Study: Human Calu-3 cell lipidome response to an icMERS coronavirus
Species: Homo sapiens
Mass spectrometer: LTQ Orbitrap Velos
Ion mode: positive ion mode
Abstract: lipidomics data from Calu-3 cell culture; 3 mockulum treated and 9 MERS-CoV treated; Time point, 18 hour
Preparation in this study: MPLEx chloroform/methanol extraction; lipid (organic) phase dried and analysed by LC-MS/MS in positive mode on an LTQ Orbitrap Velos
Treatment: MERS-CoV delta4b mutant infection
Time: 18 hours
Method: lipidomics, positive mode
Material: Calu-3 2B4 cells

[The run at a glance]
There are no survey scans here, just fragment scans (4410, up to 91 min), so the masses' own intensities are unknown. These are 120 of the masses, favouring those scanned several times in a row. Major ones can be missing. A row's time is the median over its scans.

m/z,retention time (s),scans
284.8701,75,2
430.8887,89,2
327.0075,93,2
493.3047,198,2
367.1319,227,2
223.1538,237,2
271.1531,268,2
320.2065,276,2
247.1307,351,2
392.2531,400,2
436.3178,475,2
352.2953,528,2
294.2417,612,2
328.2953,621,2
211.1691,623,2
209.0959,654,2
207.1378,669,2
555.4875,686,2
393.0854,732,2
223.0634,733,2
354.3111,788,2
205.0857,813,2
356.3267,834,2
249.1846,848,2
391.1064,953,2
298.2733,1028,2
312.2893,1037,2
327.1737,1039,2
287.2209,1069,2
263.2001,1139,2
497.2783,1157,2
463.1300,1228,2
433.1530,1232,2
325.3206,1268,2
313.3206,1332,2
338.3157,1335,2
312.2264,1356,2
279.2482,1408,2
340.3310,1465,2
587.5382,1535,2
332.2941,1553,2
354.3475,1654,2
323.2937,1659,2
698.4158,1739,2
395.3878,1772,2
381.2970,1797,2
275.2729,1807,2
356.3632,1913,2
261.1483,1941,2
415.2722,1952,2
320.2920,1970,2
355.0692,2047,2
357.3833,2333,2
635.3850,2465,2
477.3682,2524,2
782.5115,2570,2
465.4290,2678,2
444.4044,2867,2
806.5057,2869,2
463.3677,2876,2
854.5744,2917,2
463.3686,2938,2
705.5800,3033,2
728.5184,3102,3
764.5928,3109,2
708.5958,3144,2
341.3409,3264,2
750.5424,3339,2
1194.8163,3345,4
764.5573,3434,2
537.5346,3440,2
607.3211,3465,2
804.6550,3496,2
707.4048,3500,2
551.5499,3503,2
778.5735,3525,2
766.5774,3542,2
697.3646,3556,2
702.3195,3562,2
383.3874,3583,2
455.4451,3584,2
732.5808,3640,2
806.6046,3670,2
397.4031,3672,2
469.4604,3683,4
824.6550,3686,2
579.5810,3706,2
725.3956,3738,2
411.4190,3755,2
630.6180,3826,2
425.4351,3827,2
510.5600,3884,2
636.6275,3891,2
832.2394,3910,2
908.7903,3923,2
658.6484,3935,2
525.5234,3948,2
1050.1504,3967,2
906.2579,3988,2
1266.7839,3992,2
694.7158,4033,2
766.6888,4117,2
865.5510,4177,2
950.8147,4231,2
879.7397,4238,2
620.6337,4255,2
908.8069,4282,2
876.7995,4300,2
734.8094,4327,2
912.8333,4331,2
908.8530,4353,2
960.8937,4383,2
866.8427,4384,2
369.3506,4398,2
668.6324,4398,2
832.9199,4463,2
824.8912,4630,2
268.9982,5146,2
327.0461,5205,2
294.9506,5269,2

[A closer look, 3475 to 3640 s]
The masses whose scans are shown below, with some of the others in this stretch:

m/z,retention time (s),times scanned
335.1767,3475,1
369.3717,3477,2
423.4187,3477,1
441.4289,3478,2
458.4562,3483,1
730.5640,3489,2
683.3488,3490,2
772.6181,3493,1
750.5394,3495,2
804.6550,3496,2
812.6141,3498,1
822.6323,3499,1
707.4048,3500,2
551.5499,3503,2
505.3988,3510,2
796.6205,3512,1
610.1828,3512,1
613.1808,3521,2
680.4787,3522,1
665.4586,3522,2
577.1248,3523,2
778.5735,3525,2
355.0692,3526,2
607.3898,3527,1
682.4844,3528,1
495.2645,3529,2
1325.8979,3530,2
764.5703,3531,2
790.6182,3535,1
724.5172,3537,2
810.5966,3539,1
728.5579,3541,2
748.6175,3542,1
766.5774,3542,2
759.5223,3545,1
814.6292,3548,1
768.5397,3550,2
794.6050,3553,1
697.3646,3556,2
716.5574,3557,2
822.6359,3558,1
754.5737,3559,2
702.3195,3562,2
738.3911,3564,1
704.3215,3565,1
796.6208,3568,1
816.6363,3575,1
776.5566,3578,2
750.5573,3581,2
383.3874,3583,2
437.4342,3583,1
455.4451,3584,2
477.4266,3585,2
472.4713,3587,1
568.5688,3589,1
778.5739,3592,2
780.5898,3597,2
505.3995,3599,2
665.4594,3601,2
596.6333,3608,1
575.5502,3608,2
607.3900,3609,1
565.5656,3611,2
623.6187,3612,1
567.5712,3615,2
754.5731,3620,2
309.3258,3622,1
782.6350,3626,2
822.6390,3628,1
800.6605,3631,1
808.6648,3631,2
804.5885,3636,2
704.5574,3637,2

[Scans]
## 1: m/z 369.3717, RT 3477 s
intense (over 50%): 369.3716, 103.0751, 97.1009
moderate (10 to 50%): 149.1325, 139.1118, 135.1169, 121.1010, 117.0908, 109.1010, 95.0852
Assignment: Best ion formula, uncertain: C24H49O2+. Estimated probability 0.89. Likely class: Fatty Acyls.
Peak formulas, by exact mass:
- 369.3716 = C24H49O2+ (precursor)
- 149.1325 = C11H17+
- 139.1118 = C9H15O+
- 135.1169 = C10H15+
- 121.1010 = C9H13+
- 117.0908 = C6H13O2+
- 109.1010 = C8H13+
- 103.0751 = C5H11O2+
- 97.1009 = C7H13+
- 95.0852 = C7H11+

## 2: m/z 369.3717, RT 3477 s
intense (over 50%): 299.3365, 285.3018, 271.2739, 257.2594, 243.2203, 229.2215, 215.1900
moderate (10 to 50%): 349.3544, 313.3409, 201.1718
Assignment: Best ion formula, uncertain: C24H49O2+. A better scan would help confirm this. Some main peaks are unassigned, so the spectrum may be mixed.

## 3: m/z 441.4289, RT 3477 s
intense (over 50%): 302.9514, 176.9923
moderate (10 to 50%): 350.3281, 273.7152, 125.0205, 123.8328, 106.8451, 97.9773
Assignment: Best ion formula, uncertain: C28H57O3+. Another ion of the same compound would help confirm this.

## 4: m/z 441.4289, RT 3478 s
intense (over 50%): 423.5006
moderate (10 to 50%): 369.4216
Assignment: Best ion formula, uncertain: C28H57O3+. Another ion of the same compound would help confirm this. Some main peaks are unassigned, so the spectrum may be mixed.

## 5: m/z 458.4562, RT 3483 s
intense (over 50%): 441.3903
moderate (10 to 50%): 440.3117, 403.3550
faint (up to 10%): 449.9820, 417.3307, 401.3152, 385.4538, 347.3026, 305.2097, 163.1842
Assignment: Best ion formula, uncertain: C28H60NO3+. A better scan would help confirm this. Some main peaks are unassigned, so the spectrum may be mixed.

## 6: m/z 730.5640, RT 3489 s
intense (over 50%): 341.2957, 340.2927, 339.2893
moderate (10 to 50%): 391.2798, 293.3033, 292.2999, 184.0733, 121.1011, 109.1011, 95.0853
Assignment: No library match. No formula scored well. Low-mass fragments fit 121.1011 C9H13+, 109.1011 C8H13+, 95.0853 C7H11+.

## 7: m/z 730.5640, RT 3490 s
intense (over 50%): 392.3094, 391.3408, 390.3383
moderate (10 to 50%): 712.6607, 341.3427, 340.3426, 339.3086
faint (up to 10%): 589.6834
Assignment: Best ion formula, uncertain: C41H79NO7P+. The selected precursor is its M+2 isotope peak.

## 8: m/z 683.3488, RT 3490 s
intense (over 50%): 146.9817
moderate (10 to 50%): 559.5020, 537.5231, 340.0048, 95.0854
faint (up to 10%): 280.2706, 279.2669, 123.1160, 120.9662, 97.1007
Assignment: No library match. No formula scored well. Low-mass fragments fit 97.1007 C7H13+, 95.0854 C7H11+.

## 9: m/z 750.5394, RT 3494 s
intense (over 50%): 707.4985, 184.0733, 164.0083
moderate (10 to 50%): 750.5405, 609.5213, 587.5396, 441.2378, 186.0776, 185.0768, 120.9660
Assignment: Best ion formula, uncertain: C41H78NNaO7P+. Estimated probability 0.81. Likely class: Glycerophospholipids. A better scan would help confirm this.
Peak formulas, by exact mass:
- 750.5405 = C41H78NNaO7P+ (precursor)
- 707.4985 = C39H73NaO7P+ (loss of C2H5N)
- 609.5213 = C39H70NaO3+
- 587.5396 = C39H71O3+
- 441.2378 = C21H39NaO6P+
- 164.0083 = C2H8NNaO4P+

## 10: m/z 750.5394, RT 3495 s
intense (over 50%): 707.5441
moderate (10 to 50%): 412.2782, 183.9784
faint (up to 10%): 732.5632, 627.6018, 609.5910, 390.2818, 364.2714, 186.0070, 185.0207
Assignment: Best ion formula, uncertain: C41H78NNaO7P+. A better scan would help confirm this. Some main peaks are unassigned, so the spectrum may be mixed.

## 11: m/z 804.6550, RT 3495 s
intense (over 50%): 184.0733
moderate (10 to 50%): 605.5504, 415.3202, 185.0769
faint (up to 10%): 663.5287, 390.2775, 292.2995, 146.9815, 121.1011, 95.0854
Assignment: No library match. No formula scored well. Low-mass fragments fit 121.1011 C9H13+, 95.0854 C7H11+.

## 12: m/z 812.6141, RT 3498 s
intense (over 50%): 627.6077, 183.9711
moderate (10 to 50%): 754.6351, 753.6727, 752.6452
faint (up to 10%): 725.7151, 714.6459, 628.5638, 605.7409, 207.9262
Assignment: Best ion formula, uncertain: C46H87NO8P+. Some main peaks are unassigned, so the spectrum may be mixed.

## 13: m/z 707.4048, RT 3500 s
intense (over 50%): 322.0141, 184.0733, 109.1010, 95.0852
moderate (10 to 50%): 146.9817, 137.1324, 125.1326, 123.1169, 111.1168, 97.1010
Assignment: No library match. No formula scored well. Low-mass fragments fit 137.1324 C10H17+, 125.1326 C9H17+, 123.1169 C9H15+, 111.1168 C8H15+, 109.1010 C8H13+, 97.1010 C7H13+, 95.0852 C7H11+.

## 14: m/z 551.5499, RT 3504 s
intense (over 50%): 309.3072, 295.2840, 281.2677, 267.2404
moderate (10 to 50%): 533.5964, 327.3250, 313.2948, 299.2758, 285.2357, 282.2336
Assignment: The ion is C35H71N2O2+. A better scan would help confirm this. Some main peaks are unassigned, so the spectrum may be mixed.

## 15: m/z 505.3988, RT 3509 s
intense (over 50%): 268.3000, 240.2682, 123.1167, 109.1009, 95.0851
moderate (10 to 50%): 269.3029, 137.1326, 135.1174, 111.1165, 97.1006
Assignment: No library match. Tentative formulas, best first: C30H53N2O4+, score 0.65. The first would be C30H52N2O4 as [M+H]+. Assuming C30H53N2O4+: assigned ions: 268.3000 C18H38N+, 240.2682 C16H34N+, 137.1326 C10H17+, 135.1174 C10H15+, 123.1167 C9H15+, 111.1165 C8H15+, 109.1009 C8H13+, 97.1006 C7H13+, 95.0851 C7H11+.

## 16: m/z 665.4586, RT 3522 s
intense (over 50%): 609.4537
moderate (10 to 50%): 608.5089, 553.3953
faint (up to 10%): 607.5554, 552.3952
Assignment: The ion is C42H64O4P+. The selected precursor is its M+2 isotope peak.

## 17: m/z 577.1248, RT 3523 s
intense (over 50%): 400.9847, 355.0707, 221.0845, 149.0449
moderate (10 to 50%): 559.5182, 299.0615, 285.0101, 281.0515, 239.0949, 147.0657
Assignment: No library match. No formula scored well.

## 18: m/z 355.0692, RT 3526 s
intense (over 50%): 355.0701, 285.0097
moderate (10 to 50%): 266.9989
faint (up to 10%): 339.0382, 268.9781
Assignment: Likely siloxane background ion. Estimated probability 0.95.

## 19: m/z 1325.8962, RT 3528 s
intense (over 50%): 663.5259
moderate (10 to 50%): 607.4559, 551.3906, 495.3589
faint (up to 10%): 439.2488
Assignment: The ion is C84H127O8P2+. Another ion of the same compound would help confirm this. Some main peaks are unassigned, so the spectrum may be mixed.

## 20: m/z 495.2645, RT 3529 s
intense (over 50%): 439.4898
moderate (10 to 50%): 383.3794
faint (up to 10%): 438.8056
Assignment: The ion is C30H40O4P+. A better scan would help confirm this. Some main peaks are unassigned, so the spectrum may be mixed.

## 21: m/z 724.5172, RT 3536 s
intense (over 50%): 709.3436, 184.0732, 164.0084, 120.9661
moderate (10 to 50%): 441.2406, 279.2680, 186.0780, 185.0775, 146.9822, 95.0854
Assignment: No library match. No formula scored well. Low-mass fragments fit 95.0854 C7H11+.

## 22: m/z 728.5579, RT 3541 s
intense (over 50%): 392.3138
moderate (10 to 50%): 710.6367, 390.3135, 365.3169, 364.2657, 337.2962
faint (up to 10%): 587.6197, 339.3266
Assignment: Best ion formula, uncertain: C41H79NO7P+. A better scan would help confirm this.

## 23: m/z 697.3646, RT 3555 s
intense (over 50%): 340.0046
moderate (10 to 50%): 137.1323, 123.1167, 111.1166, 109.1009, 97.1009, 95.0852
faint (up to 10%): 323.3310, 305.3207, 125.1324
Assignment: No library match. No formula scored well. Low-mass fragments fit 137.1323 C10H17+, 123.1167 C9H15+, 111.1166 C8H15+, 109.1009 C8H13+, 97.1009 C7H13+, 95.0852 C7H11+.

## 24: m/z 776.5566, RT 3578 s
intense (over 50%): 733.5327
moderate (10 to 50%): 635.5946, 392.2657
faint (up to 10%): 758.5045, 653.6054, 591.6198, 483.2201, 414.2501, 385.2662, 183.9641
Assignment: Best ion formula, uncertain: C45H79NO7P+. A better scan would help confirm this. Some main peaks are unassigned, so the spectrum may be mixed.

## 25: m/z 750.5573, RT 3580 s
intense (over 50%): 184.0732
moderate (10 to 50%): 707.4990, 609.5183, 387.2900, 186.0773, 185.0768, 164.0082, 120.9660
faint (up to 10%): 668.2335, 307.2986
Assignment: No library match. No formula scored well.

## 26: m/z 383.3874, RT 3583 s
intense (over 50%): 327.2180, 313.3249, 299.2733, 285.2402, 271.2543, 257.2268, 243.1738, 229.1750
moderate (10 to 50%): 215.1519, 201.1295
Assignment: Best ion formula, uncertain: C25H51O2+. A better scan would help confirm this. Some main peaks are unassigned, so the spectrum may be mixed.

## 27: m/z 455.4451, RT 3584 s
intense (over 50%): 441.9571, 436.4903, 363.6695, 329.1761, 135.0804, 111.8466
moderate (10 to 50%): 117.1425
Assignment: Best ion formula, uncertain: C29H59O3+. A better scan would help confirm this.

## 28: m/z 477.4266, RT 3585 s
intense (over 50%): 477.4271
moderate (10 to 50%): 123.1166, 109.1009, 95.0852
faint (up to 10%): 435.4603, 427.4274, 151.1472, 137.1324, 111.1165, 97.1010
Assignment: Best ion formula, uncertain: C29H58NaO3+. Another ion of the same compound would help confirm this. Estimated probability 0.70.
Peak formulas, by exact mass:
- 477.4271 = C29H58NaO3+ (precursor)
- 151.1472 = C11H19+
- 137.1324 = C10H17+
- 123.1166 = C9H15+
- 111.1165 = C8H15+
- 109.1009 = C8H13+
- 97.1010 = C7H13+
- 95.0852 = C7H11+

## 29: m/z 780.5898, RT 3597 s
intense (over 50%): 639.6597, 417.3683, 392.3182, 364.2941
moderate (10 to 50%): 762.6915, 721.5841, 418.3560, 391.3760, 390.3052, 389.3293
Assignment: Best ion formula, uncertain: C45H83NO7P+.

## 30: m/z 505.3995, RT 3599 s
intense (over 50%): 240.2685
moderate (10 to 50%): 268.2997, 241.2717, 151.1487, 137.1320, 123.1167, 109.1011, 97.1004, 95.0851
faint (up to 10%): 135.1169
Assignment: Best ion formula, uncertain: C30H53N2O4+. A better scan would help confirm this. Estimated probability 0.73.
Peak formulas, by exact mass:
- 268.2997 = C18H38N+
- 240.2685 = C16H34N+
- 151.1487 = C11H19+
- 137.1320 = C10H17+
- 135.1169 = C10H15+
- 123.1167 = C9H15+
- 109.1011 = C8H13+
- 97.1004 = C7H13+
- 95.0851 = C7H11+

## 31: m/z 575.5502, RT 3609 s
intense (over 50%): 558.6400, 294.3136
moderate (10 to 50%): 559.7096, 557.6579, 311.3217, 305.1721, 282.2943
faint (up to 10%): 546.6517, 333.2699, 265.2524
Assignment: The ion is C37H71N2O2+. A better scan would help confirm this. Some main peaks are unassigned, so the spectrum may be mixed.

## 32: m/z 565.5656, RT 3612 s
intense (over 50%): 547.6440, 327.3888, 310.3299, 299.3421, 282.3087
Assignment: Best ion formula, uncertain: C36H73N2O2+. A better scan would help confirm this.

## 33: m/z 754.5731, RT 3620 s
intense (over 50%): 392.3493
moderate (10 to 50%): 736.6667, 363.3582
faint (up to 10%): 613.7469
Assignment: The ion is C43H81NO7P+. A better scan would help confirm this.

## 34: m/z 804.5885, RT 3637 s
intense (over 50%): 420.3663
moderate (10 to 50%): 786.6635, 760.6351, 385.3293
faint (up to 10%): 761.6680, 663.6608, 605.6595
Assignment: The ion is C47H83NO7P+. A better scan would help confirm this.

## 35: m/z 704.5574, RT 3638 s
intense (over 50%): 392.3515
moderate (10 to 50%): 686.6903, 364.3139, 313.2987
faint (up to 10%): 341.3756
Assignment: The ion is C39H79NO7P+. Estimated probability 0.95. Likely class: Glycerophospholipids.
Peak formulas, by exact mass:
- 392.3515 = C25H46NO2+

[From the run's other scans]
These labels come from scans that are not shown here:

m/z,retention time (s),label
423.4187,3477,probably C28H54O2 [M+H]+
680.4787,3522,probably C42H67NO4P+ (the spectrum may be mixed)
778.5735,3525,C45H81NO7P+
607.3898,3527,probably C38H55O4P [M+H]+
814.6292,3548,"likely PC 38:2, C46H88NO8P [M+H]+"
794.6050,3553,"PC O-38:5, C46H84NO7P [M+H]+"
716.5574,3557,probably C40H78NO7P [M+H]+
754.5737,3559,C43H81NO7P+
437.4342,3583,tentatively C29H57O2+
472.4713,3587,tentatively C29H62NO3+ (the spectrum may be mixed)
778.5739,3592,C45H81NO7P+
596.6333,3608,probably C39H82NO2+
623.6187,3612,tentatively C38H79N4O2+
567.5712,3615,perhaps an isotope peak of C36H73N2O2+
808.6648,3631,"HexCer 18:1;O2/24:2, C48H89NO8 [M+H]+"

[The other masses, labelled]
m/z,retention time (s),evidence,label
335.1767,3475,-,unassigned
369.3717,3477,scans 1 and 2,tentatively C24H49O2+
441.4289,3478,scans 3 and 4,tentatively C28H57O3+
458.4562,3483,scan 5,tentatively C28H60NO3+ (the spectrum may be mixed)
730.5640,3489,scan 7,perhaps an isotope peak of C41H79NO7P+
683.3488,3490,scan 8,unassigned
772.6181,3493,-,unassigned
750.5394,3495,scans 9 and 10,tentatively C41H78NNaO7P+
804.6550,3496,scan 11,unassigned
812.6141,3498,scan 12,tentatively C46H87NO8P+ (the spectrum may be mixed)
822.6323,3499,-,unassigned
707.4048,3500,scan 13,unassigned
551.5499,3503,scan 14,probably C35H71N2O2+ (the spectrum may be mixed)
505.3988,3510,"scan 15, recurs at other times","unassigned (perhaps background, or a peak's tail)"
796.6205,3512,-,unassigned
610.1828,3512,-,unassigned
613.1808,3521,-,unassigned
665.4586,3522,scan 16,perhaps an isotope peak of C42H64O4P+
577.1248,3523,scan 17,unassigned
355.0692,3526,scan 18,probably a siloxane background ion
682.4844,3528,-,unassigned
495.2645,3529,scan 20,probably C30H40O4P+ (the spectrum may be mixed)
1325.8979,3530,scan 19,probably C84H127O8P2+ (the spectrum may be mixed)
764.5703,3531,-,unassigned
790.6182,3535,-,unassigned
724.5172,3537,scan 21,unassigned
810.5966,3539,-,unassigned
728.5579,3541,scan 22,tentatively C41H79NO7P+
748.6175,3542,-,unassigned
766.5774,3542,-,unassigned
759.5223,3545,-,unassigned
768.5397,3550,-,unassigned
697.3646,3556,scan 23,unassigned
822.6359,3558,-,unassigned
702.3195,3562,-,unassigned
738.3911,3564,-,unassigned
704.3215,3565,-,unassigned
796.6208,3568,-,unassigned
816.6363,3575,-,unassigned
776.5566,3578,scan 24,tentatively C45H79NO7P+ (the spectrum may be mixed)
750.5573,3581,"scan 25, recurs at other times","unassigned (perhaps background, or a peak's tail)"
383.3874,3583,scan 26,tentatively C25H51O2+ (the spectrum may be mixed)
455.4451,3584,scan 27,tentatively C29H59O3+
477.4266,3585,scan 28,tentatively C29H58NaO3+
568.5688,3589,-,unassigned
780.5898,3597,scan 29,tentatively C45H83NO7P+
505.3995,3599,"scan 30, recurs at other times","tentatively C30H53N2O4+ (perhaps background, or a peak's tail)"
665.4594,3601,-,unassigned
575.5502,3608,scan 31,probably C37H71N2O2+ (the spectrum may be mixed)
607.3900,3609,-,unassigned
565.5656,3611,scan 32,tentatively C36H73N2O2+
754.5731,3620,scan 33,probably C43H81NO7P+
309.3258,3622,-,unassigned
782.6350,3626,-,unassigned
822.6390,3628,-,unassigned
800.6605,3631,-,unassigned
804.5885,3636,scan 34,probably C47H83NO7P+
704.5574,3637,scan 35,C39H79NO7P+